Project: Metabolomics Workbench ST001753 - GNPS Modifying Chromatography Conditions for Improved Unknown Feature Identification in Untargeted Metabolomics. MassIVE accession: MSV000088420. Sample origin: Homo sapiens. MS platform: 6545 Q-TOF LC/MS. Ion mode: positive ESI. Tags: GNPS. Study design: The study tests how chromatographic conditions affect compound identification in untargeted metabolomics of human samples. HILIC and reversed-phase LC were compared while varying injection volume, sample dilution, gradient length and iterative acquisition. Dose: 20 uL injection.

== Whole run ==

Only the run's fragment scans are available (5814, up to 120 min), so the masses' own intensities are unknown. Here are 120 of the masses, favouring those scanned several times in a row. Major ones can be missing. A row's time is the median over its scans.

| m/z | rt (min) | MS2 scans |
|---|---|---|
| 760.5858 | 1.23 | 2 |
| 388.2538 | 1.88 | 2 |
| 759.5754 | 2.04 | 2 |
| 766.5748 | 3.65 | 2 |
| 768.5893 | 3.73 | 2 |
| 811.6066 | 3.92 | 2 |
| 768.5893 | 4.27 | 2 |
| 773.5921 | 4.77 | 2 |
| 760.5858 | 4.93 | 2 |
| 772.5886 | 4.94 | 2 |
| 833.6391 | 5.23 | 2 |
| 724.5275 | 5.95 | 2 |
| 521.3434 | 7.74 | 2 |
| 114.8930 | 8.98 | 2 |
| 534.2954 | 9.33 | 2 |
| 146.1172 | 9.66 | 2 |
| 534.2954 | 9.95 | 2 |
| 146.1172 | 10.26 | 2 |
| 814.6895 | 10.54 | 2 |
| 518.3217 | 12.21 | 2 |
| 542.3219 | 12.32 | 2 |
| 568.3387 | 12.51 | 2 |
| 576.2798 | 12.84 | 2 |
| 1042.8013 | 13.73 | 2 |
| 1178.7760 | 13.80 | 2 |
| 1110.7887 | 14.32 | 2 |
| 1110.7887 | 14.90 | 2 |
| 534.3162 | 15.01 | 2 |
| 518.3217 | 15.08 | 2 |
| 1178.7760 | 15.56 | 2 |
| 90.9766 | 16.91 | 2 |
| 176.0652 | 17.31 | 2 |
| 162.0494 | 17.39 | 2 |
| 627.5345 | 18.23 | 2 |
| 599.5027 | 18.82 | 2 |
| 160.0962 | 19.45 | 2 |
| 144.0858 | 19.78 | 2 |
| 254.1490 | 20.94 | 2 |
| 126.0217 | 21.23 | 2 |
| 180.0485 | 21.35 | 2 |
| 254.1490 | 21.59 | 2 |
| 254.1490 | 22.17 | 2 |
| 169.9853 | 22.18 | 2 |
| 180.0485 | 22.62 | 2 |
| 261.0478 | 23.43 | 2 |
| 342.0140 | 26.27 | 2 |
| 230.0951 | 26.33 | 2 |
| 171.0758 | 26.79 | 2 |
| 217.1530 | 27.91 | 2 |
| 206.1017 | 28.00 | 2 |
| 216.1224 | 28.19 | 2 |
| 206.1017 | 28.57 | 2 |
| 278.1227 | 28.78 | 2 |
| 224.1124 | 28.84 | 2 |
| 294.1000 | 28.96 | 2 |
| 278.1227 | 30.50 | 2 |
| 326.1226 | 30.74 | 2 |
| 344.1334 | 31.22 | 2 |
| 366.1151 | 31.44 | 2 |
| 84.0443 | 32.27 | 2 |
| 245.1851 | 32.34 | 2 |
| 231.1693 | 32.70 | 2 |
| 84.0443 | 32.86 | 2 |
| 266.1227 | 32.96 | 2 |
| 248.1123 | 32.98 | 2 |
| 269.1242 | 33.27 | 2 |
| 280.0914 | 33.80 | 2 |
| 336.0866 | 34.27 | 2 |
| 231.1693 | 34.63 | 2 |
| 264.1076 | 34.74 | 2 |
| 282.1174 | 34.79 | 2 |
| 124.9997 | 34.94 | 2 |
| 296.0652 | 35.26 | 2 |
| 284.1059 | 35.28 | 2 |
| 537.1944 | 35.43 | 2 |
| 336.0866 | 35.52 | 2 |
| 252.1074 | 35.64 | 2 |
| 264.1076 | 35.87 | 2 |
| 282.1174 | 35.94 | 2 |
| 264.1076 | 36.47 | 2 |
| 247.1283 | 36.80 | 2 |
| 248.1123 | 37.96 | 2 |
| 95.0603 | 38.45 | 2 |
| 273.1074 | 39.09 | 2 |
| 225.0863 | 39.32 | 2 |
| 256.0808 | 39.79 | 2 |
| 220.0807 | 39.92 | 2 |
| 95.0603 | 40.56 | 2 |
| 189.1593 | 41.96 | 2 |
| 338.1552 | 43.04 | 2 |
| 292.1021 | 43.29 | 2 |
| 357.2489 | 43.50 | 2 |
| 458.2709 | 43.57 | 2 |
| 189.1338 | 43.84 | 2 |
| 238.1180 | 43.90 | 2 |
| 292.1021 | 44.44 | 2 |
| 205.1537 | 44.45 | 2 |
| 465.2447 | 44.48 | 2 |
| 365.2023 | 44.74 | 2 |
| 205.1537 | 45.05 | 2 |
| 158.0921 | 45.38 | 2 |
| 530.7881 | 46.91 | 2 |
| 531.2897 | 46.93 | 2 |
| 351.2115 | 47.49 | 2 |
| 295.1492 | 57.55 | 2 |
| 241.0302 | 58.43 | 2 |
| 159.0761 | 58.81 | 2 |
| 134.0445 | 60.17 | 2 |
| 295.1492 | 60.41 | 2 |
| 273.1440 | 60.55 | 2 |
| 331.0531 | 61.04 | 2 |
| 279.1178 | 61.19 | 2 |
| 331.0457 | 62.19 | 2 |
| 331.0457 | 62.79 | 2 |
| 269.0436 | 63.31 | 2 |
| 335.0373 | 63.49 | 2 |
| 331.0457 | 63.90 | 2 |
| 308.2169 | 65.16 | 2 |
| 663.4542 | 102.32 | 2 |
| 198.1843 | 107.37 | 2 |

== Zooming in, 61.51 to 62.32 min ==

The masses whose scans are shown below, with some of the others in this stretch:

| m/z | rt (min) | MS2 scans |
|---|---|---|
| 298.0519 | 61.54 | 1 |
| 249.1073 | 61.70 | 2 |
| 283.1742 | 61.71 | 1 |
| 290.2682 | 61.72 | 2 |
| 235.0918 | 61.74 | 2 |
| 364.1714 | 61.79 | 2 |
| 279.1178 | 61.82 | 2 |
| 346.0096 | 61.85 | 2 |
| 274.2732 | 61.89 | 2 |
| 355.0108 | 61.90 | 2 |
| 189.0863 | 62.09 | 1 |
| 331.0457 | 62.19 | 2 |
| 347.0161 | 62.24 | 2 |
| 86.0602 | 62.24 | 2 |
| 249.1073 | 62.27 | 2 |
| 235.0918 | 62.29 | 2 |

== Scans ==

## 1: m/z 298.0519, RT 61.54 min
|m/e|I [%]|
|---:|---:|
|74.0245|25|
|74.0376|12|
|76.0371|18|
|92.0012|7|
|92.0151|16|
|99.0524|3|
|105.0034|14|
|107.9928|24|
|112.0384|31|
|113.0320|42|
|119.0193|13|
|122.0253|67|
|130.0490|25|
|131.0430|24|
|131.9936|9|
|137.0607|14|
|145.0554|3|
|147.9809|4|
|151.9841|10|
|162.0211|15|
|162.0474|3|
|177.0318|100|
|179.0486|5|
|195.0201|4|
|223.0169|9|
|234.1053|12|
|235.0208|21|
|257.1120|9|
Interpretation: [M+H]+ of C8H15N3O5S2; probably Cystinylglycine, NC(CSSCC(N)C(=O)NCC(=O)O)C(=O)O or a near isomer.
Peak formulas, by exact mass: 74.0245 = C2H4NO2+; 112.0384 = C5H6NO2+; 130.0490 = C5H8NO3+; 151.9841 = C3H6NO2S2+; 162.0211 = C5H8NO3S+; 177.0318 = C5H9N2O3S+; 179.0486 = C5H11N2O3S+; 235.0208 = C7H11N2O3S2+ loss of CH5NO2

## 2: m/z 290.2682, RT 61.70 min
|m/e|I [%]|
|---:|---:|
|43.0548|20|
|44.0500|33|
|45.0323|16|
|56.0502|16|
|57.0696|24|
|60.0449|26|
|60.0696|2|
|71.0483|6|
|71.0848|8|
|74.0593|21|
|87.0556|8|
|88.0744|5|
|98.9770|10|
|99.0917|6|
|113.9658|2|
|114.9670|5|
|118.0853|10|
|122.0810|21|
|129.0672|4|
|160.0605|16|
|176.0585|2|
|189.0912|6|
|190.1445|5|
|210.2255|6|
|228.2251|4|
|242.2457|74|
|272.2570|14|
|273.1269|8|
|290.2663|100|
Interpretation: Mass differences fit H2O to 272.2570. By mass alone: 122.0810 C4H12NO3+, 118.0853 C5H12NO2+, 87.0556 C3H7N2O+, 74.0593 C3H8NO+, 71.0848 C5H11+, 60.0449 C2H6NO+, 57.0696 C4H9+, 56.0502 C3H6N+, 44.0500 C2H6N+, 43.0548 C3H7+.

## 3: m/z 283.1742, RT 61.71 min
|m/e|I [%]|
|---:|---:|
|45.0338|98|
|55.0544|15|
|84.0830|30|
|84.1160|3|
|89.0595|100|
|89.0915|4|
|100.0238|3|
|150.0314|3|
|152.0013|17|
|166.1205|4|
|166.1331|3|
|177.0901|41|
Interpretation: Tentatively Hexaethylene glycol, OCCOCCOCCOCCOCCOCCO (C12H26O7, [M+H]+). Likely class: Organooxygen compounds.
Ranked candidates for C12H26O7 [M+H]+: Hexaethylene glycol, OCCOCCOCCOCCOCCOCCO, p=0.67; something else, p=0.33
Peak formulas, by exact mass: 45.0338 = C2H5O+; 55.0544 = C4H7+; 89.0595 = C4H9O2+

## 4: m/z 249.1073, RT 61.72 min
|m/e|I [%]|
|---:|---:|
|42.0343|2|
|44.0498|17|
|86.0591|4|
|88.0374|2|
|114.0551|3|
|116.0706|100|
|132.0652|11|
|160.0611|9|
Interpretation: [M+H]+ of C9H16N2O6; a weak lead is 2-[2-[bis(carboxymethyl)amino]ethyl-methylamino]acetic acid, CN(CCN(CC(=O)O)CC(=O)O)CC(=O)O or something close to it.
Ranked candidates for C9H16N2O6 [M+H]+: 2-[2-[bis(carboxymethyl)amino]ethyl-methylamino]acetic acid, CN(CCN(CC(=O)O)CC(=O)O)CC(=O)O, p=0.30; CC(NCCN(CC(=O)O)CC(=O)O)C(=O)O (in silico), p=0.06; something else, p=0.64
Peak formulas, by exact mass: 44.0498 = C2H6N+; 86.0591 = C4H8NO+; 116.0706 = C5H10NO2+; 132.0652 = C5H10NO3+; 160.0611 = C6H10NO4+ loss of C3H7NO2

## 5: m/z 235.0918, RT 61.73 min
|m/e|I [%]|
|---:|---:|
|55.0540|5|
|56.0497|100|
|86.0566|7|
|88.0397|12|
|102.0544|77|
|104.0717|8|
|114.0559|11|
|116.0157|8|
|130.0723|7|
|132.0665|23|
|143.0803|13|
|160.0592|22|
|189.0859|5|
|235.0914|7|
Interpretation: C8H15N2O6+; most likely C8H14N2O6 as [M+H]+. No structure assigned. Likely class: Carboxylic acids and derivatives.
Ranked candidates for C8H14N2O6 [M+H]+: Ethylenediaminetriacetic acid, O=C(O)CNCCN(CC(=O)O)CC(=O)O, p=0.54; something else, p=0.46
Peak formulas, by exact mass: 55.0540 = C4H7+; 56.0497 = C3H6N+; 88.0397 = C3H6NO2+; 102.0544 = C4H8NO2+; 189.0859 = C7H13N2O4+ loss of CH2O2; 235.0914 = C8H15N2O6+ precursor

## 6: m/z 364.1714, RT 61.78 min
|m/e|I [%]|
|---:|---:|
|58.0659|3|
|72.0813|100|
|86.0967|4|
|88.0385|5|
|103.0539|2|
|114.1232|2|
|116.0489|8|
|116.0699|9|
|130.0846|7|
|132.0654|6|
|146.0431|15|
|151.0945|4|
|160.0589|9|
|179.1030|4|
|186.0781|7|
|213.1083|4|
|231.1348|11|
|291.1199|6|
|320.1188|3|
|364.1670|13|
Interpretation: C14H26N3O8+; most likely C14H25N3O8 as [M+H]+. No structure assigned.
Peak formulas, by exact mass: 72.0813 = C4H10N+; 88.0385 = C3H6NO2+; 116.0489 = C8H6N+; 116.0699 = C5H10NO2+; 132.0654 = C5H10NO3+; 179.1030 = C6H15N2O4+; 213.1083 = C6H17N2O6+; 231.1348 = C10H19N2O4+; 291.1199 = C11H19N2O7+ loss of C3H7NO; 364.1670 = C14H26N3O8+ precursor

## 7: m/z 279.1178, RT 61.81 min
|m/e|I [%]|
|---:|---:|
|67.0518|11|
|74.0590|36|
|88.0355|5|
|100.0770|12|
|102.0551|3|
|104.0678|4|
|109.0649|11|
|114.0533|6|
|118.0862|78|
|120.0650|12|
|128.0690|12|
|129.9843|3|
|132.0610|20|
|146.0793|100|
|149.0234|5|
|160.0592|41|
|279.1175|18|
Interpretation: By mass alone: 120.0650 C4H10NO3+, 118.0862 C5H12NO2+, 74.0590 C3H8NO+.

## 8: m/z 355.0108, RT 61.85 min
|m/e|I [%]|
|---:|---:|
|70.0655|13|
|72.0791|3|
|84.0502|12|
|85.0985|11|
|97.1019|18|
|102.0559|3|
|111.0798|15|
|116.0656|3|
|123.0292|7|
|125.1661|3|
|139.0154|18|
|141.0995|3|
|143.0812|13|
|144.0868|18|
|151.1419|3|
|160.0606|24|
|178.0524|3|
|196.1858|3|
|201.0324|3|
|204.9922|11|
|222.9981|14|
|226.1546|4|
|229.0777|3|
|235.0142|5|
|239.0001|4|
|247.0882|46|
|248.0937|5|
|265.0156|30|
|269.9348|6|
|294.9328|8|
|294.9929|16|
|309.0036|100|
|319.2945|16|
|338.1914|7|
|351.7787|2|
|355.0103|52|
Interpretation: Tentative composition C14H16BrN2O2S+.
Peak formulas, by exact mass: 70.0655 = C4H8N+; 97.1019 = C7H13+; 111.0798 = C7H11O+; 143.0812 = C6H11N2O2+; 222.9981 = C10H10BrN+•; 247.0882 = C13H15N2OS+; 309.0036 = C13H14BrN2S+ loss of CH2O2; 355.0103 = C14H16BrN2O2S+ precursor

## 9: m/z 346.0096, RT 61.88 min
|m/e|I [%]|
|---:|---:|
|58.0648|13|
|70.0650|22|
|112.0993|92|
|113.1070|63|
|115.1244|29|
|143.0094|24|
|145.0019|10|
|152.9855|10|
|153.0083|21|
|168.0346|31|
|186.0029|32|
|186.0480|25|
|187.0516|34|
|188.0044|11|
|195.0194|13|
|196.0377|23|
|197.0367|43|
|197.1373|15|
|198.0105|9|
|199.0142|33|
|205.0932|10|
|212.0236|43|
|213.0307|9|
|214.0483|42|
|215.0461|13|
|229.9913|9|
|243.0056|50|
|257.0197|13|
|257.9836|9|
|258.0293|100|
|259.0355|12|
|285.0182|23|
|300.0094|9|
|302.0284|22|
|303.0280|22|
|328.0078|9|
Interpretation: By mass alone: 113.1070 C6H13N2+, 70.0650 C4H8N+, 58.0648 C3H8N+.

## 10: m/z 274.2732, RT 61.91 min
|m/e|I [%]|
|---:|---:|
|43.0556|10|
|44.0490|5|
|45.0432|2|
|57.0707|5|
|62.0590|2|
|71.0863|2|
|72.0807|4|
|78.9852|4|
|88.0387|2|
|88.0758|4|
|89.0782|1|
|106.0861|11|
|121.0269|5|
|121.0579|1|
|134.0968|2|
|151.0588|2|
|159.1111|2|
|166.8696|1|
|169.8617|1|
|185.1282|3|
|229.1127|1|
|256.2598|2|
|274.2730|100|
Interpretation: C16H36NO2+; most likely C16H35NO2 as [M+H]+. No structure assigned.

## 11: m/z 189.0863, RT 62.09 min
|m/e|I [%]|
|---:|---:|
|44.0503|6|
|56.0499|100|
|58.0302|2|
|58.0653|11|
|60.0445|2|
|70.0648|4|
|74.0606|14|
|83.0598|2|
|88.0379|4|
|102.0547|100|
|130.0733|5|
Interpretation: C7H13N2O4+; most likely C7H12N2O4 as [M+H]+. No structure assigned.
Ranked candidates for C7H12N2O4 [M+H]+: 2-[3-(carboxymethyl)imidazolidin-1-yl]acetic acid, O=C(O)CN1CCN(CC(=O)O)C1, p=0.15; something else, p=0.85
Peak formulas, by exact mass: 44.0503 = C2H6N+; 56.0499 = C3H6N+; 58.0653 = C3H8N+; 74.0606 = C3H8NO+; 102.0547 = C4H8NO2+ loss of C3H5NO2

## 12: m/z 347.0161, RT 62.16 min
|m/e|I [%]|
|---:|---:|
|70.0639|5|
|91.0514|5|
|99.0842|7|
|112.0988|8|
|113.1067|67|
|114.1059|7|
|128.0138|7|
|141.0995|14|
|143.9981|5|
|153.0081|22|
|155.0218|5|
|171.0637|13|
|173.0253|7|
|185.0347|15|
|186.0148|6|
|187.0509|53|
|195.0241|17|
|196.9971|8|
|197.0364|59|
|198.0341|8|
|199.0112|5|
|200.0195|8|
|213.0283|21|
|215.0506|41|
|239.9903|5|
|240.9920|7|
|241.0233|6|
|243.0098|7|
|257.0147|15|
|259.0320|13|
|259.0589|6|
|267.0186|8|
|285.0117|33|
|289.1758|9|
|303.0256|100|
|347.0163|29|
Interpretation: Mass differences fit CO2 to 303.0256. By mass alone: 113.1067 C6H13N2+.

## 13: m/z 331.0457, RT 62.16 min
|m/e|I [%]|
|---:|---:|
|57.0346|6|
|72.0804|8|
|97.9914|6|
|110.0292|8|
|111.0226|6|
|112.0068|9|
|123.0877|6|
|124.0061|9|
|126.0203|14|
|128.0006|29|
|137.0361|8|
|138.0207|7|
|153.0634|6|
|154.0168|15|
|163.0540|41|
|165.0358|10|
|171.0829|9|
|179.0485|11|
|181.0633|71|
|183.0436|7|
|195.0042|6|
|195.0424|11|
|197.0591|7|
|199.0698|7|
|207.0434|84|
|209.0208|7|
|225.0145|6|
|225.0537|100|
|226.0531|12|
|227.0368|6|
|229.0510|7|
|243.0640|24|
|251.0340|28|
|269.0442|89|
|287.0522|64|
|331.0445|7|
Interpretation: Likely calcium adduct ion: CaC10H15N2O8+.

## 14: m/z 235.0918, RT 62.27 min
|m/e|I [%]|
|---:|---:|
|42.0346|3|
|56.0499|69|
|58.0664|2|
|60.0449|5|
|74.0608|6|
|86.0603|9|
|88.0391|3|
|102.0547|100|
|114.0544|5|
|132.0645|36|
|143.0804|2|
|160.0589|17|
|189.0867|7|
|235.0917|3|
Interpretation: [M+H]+ of C8H14N2O6, probably Ethylenediaminetriacetic acid, O=C(O)CNCCN(CC(=O)O)CC(=O)O.
Ranked candidates for C8H14N2O6 [M+H]+: Ethylenediaminetriacetic acid, O=C(O)CNCCN(CC(=O)O)CC(=O)O, p=0.70; something else, p=0.30
Peak formulas, by exact mass: 56.0499 = C3H6N+; 60.0449 = C2H6NO+; 74.0608 = C3H8NO+; 86.0603 = C4H8NO+; 102.0547 = C4H8NO2+ from *CCNCC(=O)O; 114.0544 = C5H8NO2+; 132.0645 = C5H10NO3+; 189.0867 = C7H13N2O4+ loss of CH2O2; 235.0917 = C8H15N2O6+ precursor

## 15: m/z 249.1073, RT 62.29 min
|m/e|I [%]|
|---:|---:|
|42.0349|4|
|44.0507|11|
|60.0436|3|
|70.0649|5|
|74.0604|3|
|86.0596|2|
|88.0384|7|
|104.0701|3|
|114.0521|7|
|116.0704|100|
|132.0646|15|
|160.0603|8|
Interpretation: [M+H]+ of C9H16N2O6; a weak lead is 2-[2-[bis(carboxymethyl)amino]ethyl-methylamino]acetic acid, CN(CCN(CC(=O)O)CC(=O)O)CC(=O)O or something close to it.
Ranked candidates for C9H16N2O6 [M+H]+: 2-[2-[bis(carboxymethyl)amino]ethyl-methylamino]acetic acid, CN(CCN(CC(=O)O)CC(=O)O)CC(=O)O, p=0.30; CC(NCCN(CC(=O)O)CC(=O)O)C(=O)O (in silico), p=0.06; something else, p=0.64
Peak formulas, by exact mass: 70.0649 = C4H8N+; 88.0384 = C3H6NO2+; 116.0704 = C5H10NO2+; 132.0646 = C5H10NO3+; 160.0603 = C6H10NO4+ loss of C3H7NO2

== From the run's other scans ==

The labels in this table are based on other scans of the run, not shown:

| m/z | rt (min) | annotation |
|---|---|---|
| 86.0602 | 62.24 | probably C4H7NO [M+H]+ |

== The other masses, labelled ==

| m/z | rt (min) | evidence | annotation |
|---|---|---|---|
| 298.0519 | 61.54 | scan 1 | likely Cystinylglycine or an isomer, C8H15N3O5S2 [M+H]+ |
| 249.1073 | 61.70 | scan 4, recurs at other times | tentatively 2-[2-[bis(carboxymethyl)amino]ethyl-methylamino]acetic acid or an isomer, C9H16N2O6 [M+H]+, usually a lab contaminant (perhaps background, or a peak's tail) |
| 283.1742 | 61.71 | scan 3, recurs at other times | tentatively Hexaethylene glycol, C12H26O7 [M+H]+, usually a lab contaminant (perhaps background, or a peak's tail) |
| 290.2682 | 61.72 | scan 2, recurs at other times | not assigned (perhaps background, or a peak's tail) |
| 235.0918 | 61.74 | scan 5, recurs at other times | probably C8H14N2O6 [M+H]+ (perhaps background, or a peak's tail) |
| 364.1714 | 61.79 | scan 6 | probably C14H25N3O8 [M+H]+ |
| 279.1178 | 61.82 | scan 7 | not assigned |
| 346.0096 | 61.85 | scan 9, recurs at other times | not assigned (perhaps background, or a peak's tail) |
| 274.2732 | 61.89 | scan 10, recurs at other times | probably C16H35NO2 [M+H]+ (perhaps background, or a peak's tail) |
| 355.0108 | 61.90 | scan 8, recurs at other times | tentatively C14H16BrN2O2S+ (perhaps background, or a peak's tail) |
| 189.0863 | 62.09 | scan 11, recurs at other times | probably C7H12N2O4 [M+H]+ (perhaps background, or a peak's tail) |
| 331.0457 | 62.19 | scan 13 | probably a calcium adduct ion |
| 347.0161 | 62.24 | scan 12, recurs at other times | not assigned (perhaps background, or a peak's tail) |
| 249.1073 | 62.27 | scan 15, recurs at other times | tentatively 2-[2-[bis(carboxymethyl)amino]ethyl-methylamino]acetic acid or an isomer, C9H16N2O6 [M+H]+, usually a lab contaminant (perhaps background, or a peak's tail) |
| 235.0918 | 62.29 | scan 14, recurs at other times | likely Ethylenediaminetriacetic acid, C8H14N2O6 [M+H]+ (perhaps background, or a peak's tail) |